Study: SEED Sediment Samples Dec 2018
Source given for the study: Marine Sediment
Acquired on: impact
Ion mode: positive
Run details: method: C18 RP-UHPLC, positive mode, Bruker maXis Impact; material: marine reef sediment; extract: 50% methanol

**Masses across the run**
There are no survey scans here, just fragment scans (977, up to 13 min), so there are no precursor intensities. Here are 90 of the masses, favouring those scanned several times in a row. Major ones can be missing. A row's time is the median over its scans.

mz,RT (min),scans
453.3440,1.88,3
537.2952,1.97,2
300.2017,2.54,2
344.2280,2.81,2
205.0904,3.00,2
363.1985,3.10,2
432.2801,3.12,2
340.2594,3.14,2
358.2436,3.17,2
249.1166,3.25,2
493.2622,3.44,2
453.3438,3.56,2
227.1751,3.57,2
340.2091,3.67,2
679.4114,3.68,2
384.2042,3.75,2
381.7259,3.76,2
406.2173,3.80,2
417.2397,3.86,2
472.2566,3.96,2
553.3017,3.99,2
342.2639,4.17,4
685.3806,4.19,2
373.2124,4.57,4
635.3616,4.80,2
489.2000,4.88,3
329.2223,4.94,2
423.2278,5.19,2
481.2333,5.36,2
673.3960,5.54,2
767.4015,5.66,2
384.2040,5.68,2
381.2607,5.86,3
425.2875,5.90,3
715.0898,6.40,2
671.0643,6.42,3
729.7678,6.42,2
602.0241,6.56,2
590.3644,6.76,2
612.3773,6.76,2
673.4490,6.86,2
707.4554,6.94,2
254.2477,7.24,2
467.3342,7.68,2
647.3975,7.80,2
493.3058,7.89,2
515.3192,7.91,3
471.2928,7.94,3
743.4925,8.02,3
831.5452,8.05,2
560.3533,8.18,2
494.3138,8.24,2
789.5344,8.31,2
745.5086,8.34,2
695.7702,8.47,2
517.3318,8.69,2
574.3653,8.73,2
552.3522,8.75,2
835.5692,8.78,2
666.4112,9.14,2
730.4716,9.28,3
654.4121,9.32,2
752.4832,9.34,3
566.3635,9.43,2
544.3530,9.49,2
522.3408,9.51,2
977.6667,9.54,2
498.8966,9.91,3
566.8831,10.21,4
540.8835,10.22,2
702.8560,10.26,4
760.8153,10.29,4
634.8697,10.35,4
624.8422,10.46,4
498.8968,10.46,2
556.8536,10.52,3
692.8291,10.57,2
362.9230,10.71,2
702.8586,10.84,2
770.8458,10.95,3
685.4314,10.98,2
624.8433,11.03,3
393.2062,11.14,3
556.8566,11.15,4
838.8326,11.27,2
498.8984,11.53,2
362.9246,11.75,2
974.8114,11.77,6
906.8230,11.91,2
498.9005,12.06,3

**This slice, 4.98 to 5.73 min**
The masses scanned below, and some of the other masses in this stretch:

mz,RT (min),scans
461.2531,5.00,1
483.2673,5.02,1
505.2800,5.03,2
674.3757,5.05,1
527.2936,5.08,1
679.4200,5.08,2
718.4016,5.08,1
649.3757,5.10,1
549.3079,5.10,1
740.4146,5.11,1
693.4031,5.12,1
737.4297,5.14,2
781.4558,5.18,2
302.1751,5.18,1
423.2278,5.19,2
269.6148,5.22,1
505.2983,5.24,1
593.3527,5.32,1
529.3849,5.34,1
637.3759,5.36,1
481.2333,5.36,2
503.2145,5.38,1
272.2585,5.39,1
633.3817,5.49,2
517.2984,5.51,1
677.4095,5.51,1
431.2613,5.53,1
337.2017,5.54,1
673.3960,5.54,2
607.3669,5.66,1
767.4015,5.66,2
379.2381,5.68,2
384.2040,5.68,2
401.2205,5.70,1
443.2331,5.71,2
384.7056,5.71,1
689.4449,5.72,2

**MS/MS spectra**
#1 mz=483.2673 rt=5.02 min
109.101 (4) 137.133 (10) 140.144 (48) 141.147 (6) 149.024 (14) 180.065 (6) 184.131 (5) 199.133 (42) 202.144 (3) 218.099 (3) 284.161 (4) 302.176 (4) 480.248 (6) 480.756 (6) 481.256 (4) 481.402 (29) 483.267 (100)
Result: Fragments with one fitting formula: 140.144 C9H18N+, 137.133 C10H17+, 109.101 C8H13+. No confident formula. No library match.

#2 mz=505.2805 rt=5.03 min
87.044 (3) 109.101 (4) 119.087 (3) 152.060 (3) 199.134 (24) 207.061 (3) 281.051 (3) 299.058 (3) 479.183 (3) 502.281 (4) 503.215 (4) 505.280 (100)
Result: Fragments with one fitting formula: 109.101 C8H13+, 87.044 C4H7O2+. No confident formula. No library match.

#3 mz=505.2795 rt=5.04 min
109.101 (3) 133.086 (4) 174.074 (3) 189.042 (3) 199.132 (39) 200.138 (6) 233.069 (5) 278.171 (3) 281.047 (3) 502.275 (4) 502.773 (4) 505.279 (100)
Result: Fragments with one fitting formula: 133.086 C6H13O3+, 109.101 C8H13+. No confident formula. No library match.

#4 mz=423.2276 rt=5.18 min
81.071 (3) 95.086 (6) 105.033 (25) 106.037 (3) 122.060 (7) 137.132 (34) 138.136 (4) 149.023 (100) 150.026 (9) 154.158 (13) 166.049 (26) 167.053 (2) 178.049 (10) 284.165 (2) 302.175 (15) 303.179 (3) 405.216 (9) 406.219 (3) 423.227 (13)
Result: Likely formula C25H30N2O4 ([M+H]+, ion C25H31N2O4+). Likely class: Benzene and substituted derivatives.
Peaks: 95.086 = C7H11+ | 105.033 = C7H5O+ | 122.060 = C7H8NO+ | 137.132 = C10H17+ | 149.023 = C8H5O3+ | 154.158 = C10H20N+ | 166.049 = C8H8NO3+ | 178.049 = C9H8NO3+ | 302.175 = C18H24NO3+ | 405.216 = C25H29N2O3+ loss of H2O | 423.227 = C25H31N2O4+ precursor

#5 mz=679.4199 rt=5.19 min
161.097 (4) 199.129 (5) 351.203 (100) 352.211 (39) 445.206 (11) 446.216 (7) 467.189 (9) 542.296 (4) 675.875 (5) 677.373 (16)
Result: Ion formula probably C40H56N4NaO4+.

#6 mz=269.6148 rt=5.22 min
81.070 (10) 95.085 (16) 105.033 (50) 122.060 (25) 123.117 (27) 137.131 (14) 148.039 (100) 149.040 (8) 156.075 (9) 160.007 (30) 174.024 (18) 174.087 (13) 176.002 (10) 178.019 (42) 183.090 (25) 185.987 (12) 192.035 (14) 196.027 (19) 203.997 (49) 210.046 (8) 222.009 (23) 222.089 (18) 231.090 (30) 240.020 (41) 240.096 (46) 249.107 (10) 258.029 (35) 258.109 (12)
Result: No confident formula. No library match.

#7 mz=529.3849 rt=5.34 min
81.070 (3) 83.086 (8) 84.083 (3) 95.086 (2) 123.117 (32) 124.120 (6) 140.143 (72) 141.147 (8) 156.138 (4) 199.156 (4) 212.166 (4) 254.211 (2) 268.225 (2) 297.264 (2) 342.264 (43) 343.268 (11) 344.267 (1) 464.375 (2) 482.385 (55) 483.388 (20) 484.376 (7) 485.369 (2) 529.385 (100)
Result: Ion formula probably C28H53N2O7+.
Peaks: 81.070 = C6H9+ | 83.086 = C6H11+ | 123.117 = C9H15+ | 140.143 = C9H18N+ | 156.138 = C9H18NO+ | 342.264 = C19H36NO4+ | 529.385 = C28H53N2O7+ precursor

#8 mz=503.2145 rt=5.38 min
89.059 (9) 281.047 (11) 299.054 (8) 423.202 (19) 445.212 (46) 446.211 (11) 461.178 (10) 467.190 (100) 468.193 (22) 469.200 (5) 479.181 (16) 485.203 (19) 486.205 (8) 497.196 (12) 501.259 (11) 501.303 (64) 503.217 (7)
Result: Ion formula C27H32N2NaO6+; adduct and structure open. Another ion of the same compound would help confirm this.

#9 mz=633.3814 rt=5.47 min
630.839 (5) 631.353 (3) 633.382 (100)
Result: Ion formula probably C40H49N4O3+. This scan alone may not settle the call.

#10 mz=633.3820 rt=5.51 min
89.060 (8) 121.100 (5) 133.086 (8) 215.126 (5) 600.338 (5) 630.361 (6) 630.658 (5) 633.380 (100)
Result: Ion formula probably C40H49N4O3+. This scan alone may not settle the call.
Peaks: 121.100 = C9H13+ | 633.380 = C40H49N4O3+ precursor

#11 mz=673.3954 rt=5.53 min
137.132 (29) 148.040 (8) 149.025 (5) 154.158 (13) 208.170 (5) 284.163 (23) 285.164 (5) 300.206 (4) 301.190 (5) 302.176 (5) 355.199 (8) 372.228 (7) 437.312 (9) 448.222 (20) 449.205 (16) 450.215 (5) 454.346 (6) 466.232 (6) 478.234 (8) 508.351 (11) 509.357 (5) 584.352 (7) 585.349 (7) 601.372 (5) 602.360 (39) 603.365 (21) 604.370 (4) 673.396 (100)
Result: Ion formula probably C39H53N4O6+.
Peaks: 137.132 = C10H17+ | 148.040 = C8H6NO2+ | 154.158 = C10H20N+ | 208.170 = C13H22NO+ | 284.163 = C18H22NO2+ | 285.164 = C22H21+ | 300.206 = C18H26N3O+ | 301.190 = C18H25N2O2+ | 302.176 = C21H22N2+• | 355.199 = C18H29NO6+• | 372.228 = C21H30N3O3+ | 437.312 = C23H41N4O4+ | 448.222 = C26H30N3O4+ | 449.205 = C26H29N2O5+ | 450.215 = C26H30N2O5+• | 454.346 = C33H44N+ | 466.232 = C26H32N3O5+ | 478.234 = C27H32N3O5+ | 508.351 = C31H46N3O3+ | 584.352 = C39H44N4O+• | 601.372 = C36H49N4O4+ loss of C3H4O2 | 673.396 = C39H53N4O6+ precursor

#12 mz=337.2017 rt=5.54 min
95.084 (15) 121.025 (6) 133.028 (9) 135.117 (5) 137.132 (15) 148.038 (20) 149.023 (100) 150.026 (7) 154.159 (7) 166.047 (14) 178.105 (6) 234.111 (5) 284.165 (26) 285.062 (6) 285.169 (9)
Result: Fragments with one fitting formula: 154.159 C10H20N+, 137.132 C10H17+. Formula candidates: C19H29O5+, score 0.17. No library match.

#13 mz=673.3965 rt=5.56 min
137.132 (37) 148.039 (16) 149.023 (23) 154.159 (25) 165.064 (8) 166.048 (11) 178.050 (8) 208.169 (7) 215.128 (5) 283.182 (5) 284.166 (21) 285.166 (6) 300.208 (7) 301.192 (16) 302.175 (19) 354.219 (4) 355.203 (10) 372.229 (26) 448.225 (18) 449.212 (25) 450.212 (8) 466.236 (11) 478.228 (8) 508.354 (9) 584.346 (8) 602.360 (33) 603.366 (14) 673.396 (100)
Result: Ion formula probably C39H53N4O6+.
Peaks: 137.132 = C10H17+ | 148.039 = C8H6NO2+ | 149.023 = C8H5O3+ | 154.159 = C10H20N+ | 166.048 = C6H6N4O2+• | 178.050 = C9H8NO3+ | 208.169 = C13H22NO+ | 215.128 = C11H19O4+ | 301.192 = C18H25N2O2+ | 302.175 = C18H24NO3+ | 354.219 = C23H30O3+• | 355.203 = C24H25N3+• | 372.229 = C21H30N3O3+ | 448.225 = C28H32O5+• | 466.236 = C31H32NO3+ | 584.346 = C36H46N3O4+ loss of C3H7NO2 | 673.396 = C39H53N4O6+ precursor

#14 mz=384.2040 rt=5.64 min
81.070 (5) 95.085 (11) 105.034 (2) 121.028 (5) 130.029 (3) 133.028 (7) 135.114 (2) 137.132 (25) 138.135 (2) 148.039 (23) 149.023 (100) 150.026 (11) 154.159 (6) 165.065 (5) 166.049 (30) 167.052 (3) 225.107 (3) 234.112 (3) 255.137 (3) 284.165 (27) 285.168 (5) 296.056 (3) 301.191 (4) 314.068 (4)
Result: Fragments with one fitting formula: 154.159 C10H20N+, 137.132 C10H17+, 95.085 C7H11+, 81.070 C6H9+. No confident formula. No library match.

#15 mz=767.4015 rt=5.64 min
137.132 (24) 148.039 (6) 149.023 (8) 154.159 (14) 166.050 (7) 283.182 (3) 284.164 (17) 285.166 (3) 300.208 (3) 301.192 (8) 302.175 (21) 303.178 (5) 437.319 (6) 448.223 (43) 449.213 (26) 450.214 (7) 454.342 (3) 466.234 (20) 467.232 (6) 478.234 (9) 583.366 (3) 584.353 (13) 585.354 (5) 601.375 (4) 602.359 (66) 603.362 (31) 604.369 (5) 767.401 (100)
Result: Likely formula C44H54N4O8 ([M+H]+, ion C44H55N4O8+).
Peaks: 137.132 = C10H17+ | 148.039 = C8H6NO2+ | 149.023 = C8H5O3+ | 154.159 = C10H20N+ | 166.050 = C8H8NO3+ | 284.164 = C18H22NO2+ | 302.175 = C18H24NO3+ | 437.319 = C33H41+ | 448.223 = C26H30N3O4+ | 454.342 = C28H44N3O2+ | 466.234 = C26H32N3O5+ | 467.232 = C30H31N2O3+ | 478.234 = C27H32N3O5+ | 583.366 = C41H47N2O+ | 584.353 = C41H46NO2+ | 602.359 = C36H48N3O5+ | 767.401 = C44H55N4O8+ precursor

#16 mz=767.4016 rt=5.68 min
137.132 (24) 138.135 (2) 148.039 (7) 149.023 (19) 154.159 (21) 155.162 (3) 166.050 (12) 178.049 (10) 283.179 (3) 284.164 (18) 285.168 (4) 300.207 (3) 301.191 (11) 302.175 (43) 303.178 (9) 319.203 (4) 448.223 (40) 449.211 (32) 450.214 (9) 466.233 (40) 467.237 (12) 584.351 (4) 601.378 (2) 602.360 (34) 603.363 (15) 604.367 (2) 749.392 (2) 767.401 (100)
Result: Likely formula C44H54N4O8 ([M+H]+, ion C44H55N4O8+).
Peaks: 137.132 = C10H17+ | 148.039 = C8H6NO2+ | 149.023 = C8H5O3+ | 154.159 = C10H20N+ | 166.050 = C8H8NO3+ | 178.049 = C9H8NO3+ | 284.164 = C18H22NO2+ | 300.207 = C18H26N3O+ | 301.191 = C18H25N2O2+ | 302.175 = C18H24NO3+ | 448.223 = C26H30N3O4+ | 449.211 = C31H29O3+ | 466.233 = C26H32N3O5+ | 584.351 = C41H46NO2+ | 601.378 = C41H49N2O2+ | 749.392 = C44H53N4O7+ loss of H2O | 767.401 = C44H55N4O8+ precursor

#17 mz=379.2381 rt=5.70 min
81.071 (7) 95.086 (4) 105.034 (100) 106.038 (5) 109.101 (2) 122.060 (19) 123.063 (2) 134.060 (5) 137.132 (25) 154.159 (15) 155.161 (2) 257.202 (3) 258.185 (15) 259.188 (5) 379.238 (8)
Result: Tentatively N-[(5-benzamido-1,3,3-trimethylcyclohexyl)methyl]benzamide, CC1(C)CC(NC(=O)c2ccccc2)CC(C)(CNC(=O)c2ccccc2)C1 (C24H30N2O2, [M+H]+). Likely class: Benzene and substituted derivatives.
Ranked candidates for C24H30N2O2 [M+H]+: N-[(5-benzamido-1,3,3-trimethylcyclohexyl)methyl]benzamide, CC1(C)CC(NC(=O)c2ccccc2)CC(C)(CNC(=O)c2ccccc2)C1 0.65 | N-[4-(2-benzamidopropan-2-yl)-1-methylcyclohexyl]benzamide, CC1(NC(=O)c2ccccc2)CCC(C(C)(C)NC(=O)c2ccccc2)CC1 0.04 | none of these 0.31
Peaks: 95.086 = C7H11+ | 105.034 = C7H5O+ | 122.060 = C7H8NO+ | 134.060 = C8H8NO+ | 137.132 = C10H17+ | 154.159 = C10H20N+ | 258.185 = C17H24NO+ | 379.238 = C24H31N2O2+ precursor

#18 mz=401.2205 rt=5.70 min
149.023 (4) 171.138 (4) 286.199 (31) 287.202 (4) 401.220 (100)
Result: Appears at about the same time as scan 17, and together they fit one molecule, C24H30N2O2, as [M+H]+ there and [M+Na]+ here. That would make the ion C24H30N2NaO2+.

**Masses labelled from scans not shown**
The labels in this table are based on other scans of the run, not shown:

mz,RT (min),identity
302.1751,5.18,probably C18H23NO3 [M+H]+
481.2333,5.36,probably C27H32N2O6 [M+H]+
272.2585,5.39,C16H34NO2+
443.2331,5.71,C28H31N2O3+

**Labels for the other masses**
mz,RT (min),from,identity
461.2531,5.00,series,"likely an ethoxylated polymer, one of a series with steps of C2H4O"
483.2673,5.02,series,"likely an ethoxylated polymer, one of a series with steps of C2H4O"
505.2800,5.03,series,"likely an ethoxylated polymer, one of a series with steps of C2H4O"
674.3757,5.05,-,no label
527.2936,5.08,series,"likely an ethoxylated polymer, one of a series with steps of C2H4O"
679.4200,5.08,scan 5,tentatively C40H56N4NaO4+
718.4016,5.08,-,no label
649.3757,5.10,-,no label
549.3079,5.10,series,"likely an ethoxylated polymer, one of a series with steps of C2H4O"
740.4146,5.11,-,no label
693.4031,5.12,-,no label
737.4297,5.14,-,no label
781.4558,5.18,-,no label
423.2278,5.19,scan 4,probably C25H30N2O4 [M+H]+
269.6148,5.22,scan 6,no label
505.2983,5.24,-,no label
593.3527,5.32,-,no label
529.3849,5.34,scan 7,tentatively C28H53N2O7+
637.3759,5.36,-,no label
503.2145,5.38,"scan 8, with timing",probably [M+Na]+ of the molecule that gives 481.2333 (C27H32N2O6)
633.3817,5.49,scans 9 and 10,tentatively C40H49N4O3+
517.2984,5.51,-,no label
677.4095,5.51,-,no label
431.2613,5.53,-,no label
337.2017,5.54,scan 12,no label
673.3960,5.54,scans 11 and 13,tentatively C39H53N4O6+
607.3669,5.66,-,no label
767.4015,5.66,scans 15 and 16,probably C44H54N4O8 [M+H]+
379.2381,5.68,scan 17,"tentatively N-[(5-benzamido-1,3,3-trimethylcyclohexyl)methyl]benzamide, C24H30N2O2 [M+H]+, usually a lab contaminant"
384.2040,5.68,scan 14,no label
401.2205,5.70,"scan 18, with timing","probably [M+Na]+ of the molecule that gives 379.2381 (C24H30N2O2), usually a lab contaminant"
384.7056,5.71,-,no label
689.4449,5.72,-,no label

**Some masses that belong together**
- At 5.36 min, 2 masses probably come from one molecule, C27H32N2O6: 481.2333 [M+H]+ and 503.2145 [M+Na]+.
- At 5.68 min, 2 masses probably come from one molecule, tentatively N-[(5-benzamido-1,3,3-trimethylcyclohexyl)methyl]benzamide (C24H30N2O2), usually a lab contaminant: 379.2381 [M+H]+ and 401.2205 [M+Na]+.